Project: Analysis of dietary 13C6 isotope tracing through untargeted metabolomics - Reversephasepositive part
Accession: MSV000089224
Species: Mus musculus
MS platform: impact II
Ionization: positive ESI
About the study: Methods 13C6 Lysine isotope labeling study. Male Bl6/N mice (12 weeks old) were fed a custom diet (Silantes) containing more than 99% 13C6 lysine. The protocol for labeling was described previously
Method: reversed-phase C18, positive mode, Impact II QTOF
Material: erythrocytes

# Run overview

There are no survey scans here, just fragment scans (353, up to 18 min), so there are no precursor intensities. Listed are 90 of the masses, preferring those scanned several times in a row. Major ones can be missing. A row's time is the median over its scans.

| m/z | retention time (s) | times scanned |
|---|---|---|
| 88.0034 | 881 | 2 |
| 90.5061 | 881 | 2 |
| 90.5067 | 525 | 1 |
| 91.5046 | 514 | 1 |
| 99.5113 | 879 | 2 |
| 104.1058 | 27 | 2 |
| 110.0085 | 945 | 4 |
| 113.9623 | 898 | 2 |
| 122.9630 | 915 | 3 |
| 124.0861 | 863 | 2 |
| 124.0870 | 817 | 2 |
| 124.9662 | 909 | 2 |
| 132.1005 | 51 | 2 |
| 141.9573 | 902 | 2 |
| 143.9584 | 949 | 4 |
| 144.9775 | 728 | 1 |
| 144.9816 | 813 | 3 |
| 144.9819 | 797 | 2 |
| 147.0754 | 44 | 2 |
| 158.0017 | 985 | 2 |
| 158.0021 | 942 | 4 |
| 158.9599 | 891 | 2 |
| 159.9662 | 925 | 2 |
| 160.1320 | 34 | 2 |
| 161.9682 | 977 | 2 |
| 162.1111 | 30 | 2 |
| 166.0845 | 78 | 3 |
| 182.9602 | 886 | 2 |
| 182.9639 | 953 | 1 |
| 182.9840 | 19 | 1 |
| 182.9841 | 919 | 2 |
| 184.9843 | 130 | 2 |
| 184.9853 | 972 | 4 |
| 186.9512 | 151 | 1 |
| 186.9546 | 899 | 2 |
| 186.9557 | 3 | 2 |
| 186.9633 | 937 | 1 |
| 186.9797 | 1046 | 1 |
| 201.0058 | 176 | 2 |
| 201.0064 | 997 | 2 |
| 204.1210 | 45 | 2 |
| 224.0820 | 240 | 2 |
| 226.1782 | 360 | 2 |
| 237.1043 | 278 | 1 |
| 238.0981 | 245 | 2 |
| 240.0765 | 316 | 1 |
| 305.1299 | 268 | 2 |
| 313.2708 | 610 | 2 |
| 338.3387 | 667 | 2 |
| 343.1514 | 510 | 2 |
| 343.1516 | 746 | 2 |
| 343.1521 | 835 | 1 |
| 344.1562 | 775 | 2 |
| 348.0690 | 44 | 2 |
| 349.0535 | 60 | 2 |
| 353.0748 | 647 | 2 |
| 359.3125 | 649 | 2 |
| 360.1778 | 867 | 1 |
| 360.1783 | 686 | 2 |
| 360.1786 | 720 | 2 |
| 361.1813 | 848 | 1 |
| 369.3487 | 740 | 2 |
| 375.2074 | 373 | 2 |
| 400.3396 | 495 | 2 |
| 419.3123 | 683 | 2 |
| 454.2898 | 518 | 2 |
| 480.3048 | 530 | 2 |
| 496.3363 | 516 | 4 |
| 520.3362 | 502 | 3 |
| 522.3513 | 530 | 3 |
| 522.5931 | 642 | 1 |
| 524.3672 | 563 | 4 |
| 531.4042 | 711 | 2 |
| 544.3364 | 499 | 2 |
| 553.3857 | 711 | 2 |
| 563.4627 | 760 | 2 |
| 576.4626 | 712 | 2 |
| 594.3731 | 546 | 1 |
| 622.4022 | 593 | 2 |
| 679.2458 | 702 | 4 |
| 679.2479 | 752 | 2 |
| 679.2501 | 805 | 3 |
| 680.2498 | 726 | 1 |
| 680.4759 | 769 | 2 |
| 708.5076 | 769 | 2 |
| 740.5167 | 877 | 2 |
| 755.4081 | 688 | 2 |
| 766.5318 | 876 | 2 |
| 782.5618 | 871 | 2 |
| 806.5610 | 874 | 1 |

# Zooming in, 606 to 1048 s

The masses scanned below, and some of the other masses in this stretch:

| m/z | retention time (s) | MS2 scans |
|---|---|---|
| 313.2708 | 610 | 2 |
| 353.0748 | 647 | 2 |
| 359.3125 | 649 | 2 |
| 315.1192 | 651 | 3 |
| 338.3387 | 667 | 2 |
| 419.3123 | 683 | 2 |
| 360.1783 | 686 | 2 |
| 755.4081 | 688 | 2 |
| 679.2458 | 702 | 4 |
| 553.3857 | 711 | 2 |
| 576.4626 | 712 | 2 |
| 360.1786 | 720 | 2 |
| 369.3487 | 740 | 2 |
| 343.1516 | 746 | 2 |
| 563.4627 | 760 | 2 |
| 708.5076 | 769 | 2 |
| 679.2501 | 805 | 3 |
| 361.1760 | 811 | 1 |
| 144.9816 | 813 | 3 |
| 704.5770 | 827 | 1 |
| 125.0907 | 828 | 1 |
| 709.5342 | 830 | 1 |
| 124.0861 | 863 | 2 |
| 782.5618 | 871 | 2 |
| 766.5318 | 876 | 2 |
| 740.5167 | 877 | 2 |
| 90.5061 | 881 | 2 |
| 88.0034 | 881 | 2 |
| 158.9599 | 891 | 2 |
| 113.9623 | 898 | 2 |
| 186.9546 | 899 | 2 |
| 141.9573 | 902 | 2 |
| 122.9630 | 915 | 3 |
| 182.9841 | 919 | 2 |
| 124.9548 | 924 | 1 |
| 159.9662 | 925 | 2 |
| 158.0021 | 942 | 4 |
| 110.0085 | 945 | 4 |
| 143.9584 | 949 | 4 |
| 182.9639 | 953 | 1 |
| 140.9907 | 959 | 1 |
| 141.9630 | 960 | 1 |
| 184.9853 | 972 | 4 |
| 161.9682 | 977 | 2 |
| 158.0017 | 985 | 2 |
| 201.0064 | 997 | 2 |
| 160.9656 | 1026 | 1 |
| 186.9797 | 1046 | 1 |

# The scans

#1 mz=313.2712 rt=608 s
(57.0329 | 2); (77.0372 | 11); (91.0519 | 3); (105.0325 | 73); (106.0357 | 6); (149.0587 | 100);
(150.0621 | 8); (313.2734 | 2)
Best ion formula, uncertain: C19H37O3+. This ion alone may not settle the call.

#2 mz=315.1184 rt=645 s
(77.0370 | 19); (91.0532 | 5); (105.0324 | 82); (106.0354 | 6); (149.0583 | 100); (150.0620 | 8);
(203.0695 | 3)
[M+H]+ of C18H18O5; probably Diethylene glycol dibenzoate, O=C(OCCOCCOC(=O)c1ccccc1)c1ccccc1 or a near isomer.
Peaks:
  m/z 77.0370 C6H5+
  m/z 91.0532 C7H7+
  m/z 105.0324 C7H5O+
  m/z 149.0583 C9H9O2+ (loss of C9H10O3)
Possible structures for C18H18O5 [M+H]+ (probability):
  Diethylene glycol dibenzoate, O=C(OCCOCCOC(=O)c1ccccc1)c1ccccc1, p=49%
  something else, p=51%

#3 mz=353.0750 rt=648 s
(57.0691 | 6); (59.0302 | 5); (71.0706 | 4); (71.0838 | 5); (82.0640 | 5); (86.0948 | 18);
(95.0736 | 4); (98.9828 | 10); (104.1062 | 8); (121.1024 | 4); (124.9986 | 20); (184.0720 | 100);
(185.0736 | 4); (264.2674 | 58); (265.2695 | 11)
No confident match or formula.

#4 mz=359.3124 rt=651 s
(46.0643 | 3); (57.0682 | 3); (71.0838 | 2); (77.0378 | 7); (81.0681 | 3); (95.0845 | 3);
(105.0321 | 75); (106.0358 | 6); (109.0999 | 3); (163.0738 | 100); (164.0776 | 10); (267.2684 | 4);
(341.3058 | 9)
The ion is C21H43O4+.

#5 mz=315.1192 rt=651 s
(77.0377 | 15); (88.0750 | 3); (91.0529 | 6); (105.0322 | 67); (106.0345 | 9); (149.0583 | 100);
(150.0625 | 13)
[M+H]+ of C18H18O5; probably Diethylene glycol dibenzoate, O=C(OCCOCCOC(=O)c1ccccc1)c1ccccc1 or a near isomer.
Peaks:
  m/z 77.0377 C6H5+
  m/z 91.0529 C7H7+
  m/z 105.0322 C7H5O+
  m/z 149.0583 C9H9O2+ (loss of C9H10O3)
Possible structures for C18H18O5 [M+H]+ (probability):
  Diethylene glycol dibenzoate, O=C(OCCOCCOC(=O)c1ccccc1)c1ccccc1, p=49%
  something else, p=51%

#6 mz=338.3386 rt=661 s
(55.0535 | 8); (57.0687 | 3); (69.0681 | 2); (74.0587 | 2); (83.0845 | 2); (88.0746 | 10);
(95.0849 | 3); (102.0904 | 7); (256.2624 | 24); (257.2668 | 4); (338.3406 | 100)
[M+H]+ of C22H43NO; probably N-cyclohexylhexadecanamide, CCCCCCCCCCCCCCCC(=O)NC1CCCCC1 or a near isomer. Likely class: Fatty Acyls.
Peaks:
  m/z 55.0535 C4H7+
  m/z 57.0687 C4H9+
  m/z 74.0587 C3H8NO+
  m/z 83.0845 C6H11+
  m/z 88.0746 C4H10NO+
  m/z 95.0849 C7H11+
  m/z 102.0904 C5H12NO+
  m/z 256.2624 C16H34NO+ (loss of C6H10)
  m/z 338.3406 C22H44NO+ precursor

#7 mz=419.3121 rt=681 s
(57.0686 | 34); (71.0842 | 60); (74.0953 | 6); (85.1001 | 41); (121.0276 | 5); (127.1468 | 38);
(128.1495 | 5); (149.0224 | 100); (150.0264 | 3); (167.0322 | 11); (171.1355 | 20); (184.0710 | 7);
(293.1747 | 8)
[M+H]+ of C26H42O4; probably Diisononyl phthalate, CC(C)CCCCCCOC(=O)c1ccccc1C(=O)OCCCCCCC(C)C or a near isomer.
Peaks:
  m/z 57.0686 C4H9+
  m/z 71.0842 C5H11+
  m/z 85.1001 C6H13+
  m/z 121.0276 C7H5O2+
  m/z 127.1468 C9H19+
  m/z 149.0224 C8H5O3+
  m/z 167.0322 C8H7O4+
  m/z 171.1355 C10H19O2+

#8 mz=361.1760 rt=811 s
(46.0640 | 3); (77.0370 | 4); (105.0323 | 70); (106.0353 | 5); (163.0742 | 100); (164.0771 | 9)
Ranked ion formulas (unconfirmed): C16H29N2O5S+, score 0.25.

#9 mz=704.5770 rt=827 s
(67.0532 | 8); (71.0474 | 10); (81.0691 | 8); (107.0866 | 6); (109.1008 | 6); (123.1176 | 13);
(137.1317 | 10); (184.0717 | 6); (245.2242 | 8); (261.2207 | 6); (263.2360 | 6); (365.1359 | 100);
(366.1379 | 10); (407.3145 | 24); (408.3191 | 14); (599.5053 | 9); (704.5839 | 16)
The ion is C43H78NO6+.

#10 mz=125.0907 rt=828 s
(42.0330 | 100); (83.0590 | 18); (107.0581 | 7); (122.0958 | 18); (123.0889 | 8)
Not annotated.

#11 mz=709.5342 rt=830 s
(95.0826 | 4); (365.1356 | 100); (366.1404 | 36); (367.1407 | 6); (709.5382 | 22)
The ion is C43H74NaO6+. This ion alone may not settle the call.

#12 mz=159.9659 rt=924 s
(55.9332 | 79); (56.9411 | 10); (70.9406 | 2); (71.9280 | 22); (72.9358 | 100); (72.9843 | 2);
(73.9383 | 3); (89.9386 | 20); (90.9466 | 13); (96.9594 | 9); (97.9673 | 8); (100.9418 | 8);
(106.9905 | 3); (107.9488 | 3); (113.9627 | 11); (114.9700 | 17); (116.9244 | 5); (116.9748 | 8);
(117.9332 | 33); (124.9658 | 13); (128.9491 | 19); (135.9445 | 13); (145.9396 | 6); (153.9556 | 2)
Reads as inorganic or metal-containing ion.

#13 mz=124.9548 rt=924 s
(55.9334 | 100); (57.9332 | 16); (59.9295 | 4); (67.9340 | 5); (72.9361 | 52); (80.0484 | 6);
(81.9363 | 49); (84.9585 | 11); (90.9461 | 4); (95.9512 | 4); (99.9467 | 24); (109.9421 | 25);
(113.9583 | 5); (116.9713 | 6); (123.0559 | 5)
Reads as inorganic or metal-containing ion.

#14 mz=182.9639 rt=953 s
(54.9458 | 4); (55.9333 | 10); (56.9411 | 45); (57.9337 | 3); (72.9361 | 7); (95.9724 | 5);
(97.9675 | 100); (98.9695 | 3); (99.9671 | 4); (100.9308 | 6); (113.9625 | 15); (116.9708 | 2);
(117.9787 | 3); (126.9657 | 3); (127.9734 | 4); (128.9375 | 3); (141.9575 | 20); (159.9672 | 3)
Reads as inorganic or metal-containing ion.

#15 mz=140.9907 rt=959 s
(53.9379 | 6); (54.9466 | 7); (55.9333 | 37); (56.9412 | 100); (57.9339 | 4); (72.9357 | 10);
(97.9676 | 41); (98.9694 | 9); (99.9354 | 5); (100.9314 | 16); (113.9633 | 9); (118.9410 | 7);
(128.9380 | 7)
Reads as inorganic or metal-containing ion.

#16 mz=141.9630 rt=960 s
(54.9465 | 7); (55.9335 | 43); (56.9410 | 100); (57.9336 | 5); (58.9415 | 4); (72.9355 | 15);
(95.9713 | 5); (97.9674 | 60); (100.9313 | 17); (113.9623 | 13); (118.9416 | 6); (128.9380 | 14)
Reads as inorganic or metal-containing ion.

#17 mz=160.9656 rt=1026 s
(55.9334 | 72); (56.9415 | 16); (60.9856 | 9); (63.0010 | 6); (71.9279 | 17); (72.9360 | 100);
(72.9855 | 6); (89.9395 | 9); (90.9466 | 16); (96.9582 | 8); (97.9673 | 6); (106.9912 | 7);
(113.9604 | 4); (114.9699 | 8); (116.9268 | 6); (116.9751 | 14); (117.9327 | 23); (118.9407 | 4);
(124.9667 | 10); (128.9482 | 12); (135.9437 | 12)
Reads as inorganic or metal-containing ion.

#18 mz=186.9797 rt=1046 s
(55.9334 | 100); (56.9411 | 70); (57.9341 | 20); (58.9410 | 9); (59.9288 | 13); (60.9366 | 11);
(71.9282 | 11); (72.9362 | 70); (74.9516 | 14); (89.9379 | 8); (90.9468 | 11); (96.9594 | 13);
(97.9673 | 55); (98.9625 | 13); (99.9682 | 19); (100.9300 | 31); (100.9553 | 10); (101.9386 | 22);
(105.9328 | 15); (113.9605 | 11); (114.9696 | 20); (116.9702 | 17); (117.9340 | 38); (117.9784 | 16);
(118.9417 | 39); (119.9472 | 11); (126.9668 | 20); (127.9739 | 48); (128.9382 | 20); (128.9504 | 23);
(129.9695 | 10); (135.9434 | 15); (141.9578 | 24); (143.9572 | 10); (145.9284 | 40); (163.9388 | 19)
Reads as inorganic or metal-containing ion.

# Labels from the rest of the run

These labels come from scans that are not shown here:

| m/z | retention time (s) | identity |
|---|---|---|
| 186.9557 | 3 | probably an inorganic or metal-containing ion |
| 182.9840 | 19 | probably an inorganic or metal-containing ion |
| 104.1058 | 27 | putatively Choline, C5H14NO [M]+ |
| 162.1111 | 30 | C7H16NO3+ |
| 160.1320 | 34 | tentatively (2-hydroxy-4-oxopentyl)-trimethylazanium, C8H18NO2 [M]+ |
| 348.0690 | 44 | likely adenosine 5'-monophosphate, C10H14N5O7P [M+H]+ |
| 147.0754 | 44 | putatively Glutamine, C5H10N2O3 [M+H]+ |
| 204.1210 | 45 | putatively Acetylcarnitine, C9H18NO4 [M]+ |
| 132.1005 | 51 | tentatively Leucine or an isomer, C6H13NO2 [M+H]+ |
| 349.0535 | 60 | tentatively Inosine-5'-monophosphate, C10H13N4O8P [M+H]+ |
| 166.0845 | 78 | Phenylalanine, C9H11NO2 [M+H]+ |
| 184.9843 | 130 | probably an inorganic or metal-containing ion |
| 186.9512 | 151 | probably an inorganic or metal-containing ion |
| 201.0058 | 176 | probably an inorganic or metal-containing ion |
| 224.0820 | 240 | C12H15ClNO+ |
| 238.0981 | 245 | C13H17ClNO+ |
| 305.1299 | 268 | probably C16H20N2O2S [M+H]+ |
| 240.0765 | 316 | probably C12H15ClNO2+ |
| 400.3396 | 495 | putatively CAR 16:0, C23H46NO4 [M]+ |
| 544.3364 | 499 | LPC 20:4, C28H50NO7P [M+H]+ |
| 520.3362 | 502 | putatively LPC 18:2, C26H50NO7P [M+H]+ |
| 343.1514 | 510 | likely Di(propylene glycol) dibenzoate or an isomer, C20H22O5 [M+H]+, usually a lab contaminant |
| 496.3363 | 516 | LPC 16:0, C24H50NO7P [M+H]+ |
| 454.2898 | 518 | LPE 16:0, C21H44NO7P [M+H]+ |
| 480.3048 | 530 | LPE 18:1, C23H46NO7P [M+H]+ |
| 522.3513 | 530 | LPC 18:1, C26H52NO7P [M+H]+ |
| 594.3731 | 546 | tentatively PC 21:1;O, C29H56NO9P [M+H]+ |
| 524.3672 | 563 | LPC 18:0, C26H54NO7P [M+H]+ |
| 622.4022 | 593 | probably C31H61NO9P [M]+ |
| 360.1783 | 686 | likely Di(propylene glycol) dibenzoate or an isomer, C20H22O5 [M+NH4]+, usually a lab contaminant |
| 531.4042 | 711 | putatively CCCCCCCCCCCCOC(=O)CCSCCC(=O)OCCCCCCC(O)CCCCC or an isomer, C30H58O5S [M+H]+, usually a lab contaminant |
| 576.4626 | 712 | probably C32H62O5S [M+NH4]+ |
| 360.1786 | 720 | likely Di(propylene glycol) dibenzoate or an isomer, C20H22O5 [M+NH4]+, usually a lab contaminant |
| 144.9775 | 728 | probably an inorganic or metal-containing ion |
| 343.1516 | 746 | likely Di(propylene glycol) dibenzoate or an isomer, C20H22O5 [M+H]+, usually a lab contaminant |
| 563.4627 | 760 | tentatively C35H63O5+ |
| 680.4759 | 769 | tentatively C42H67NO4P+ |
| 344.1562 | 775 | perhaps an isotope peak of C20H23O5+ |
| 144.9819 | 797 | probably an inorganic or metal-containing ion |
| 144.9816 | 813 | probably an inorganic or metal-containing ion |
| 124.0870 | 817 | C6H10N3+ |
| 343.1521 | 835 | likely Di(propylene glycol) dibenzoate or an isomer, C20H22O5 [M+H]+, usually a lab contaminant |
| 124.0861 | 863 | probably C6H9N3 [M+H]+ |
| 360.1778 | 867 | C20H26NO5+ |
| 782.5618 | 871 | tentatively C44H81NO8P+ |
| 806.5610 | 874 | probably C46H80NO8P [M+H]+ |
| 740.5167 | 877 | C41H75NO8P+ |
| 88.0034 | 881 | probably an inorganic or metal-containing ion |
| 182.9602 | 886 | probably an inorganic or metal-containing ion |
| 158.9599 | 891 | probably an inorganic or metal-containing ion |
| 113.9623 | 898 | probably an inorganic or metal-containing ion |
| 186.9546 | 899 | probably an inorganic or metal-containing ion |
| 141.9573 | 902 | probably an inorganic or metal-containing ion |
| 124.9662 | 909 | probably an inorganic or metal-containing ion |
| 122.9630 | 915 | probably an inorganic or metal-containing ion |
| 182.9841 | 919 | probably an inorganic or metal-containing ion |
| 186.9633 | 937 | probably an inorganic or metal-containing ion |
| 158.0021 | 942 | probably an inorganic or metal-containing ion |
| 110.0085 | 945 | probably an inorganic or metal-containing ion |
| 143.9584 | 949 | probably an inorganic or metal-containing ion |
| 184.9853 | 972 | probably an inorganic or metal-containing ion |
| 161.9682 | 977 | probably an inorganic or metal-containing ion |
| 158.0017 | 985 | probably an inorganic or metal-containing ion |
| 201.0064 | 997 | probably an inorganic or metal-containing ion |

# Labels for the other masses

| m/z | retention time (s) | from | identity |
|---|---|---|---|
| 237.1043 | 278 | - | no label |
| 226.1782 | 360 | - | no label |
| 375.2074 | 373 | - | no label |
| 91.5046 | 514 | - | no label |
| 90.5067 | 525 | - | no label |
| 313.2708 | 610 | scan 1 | tentatively C19H37O3+ |
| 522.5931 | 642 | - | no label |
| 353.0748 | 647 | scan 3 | no label |
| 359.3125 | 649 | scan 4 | probably C21H43O4+ |
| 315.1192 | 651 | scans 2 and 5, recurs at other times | likely Diethylene glycol dibenzoate or an isomer, C18H18O5 [M+H]+, usually a lab contaminant (perhaps background, or a peak's tail) |
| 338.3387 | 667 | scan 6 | likely N-cyclohexylhexadecanamide or an isomer, C22H43NO [M+H]+, usually a lab contaminant |
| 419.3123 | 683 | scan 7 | likely Diisononyl phthalate or an isomer, C26H42O4 [M+H]+, usually a lab contaminant |
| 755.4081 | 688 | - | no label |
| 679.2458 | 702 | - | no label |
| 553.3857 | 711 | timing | probably [M+Na]+ of the molecule that gives 531.4042 (putatively CCCCCCCCCCCCOC(=O)CCSCCC(=O)OCCCCCCC(O)CCCCC or an isomer), usually a lab contaminant |
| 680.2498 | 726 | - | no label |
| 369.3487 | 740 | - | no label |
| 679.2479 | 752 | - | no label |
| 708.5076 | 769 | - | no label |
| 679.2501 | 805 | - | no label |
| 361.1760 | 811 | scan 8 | no label |
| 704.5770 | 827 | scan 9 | probably C43H78NO6+ |
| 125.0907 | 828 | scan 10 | no label |
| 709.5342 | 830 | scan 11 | probably C43H74NaO6+ |
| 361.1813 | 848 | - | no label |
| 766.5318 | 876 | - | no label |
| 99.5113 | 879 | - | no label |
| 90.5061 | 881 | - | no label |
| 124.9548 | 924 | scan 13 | probably an inorganic or metal-containing ion |
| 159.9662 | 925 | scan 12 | probably an inorganic or metal-containing ion |
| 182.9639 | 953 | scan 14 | probably an inorganic or metal-containing ion |
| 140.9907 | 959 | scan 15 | probably an inorganic or metal-containing ion |
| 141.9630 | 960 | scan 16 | probably an inorganic or metal-containing ion |
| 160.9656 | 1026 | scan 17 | probably an inorganic or metal-containing ion |
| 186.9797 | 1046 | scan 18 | probably an inorganic or metal-containing ion |

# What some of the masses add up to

- At 711 s, 2 masses probably come from one molecule, putatively CCCCCCCCCCCCOC(=O)CCSCCC(=O)OCCCCCCC(O)CCCCC or an isomer (C30H58O5S), usually a lab contaminant: 531.4042 [M+H]+ and 553.3857 [M+Na]+.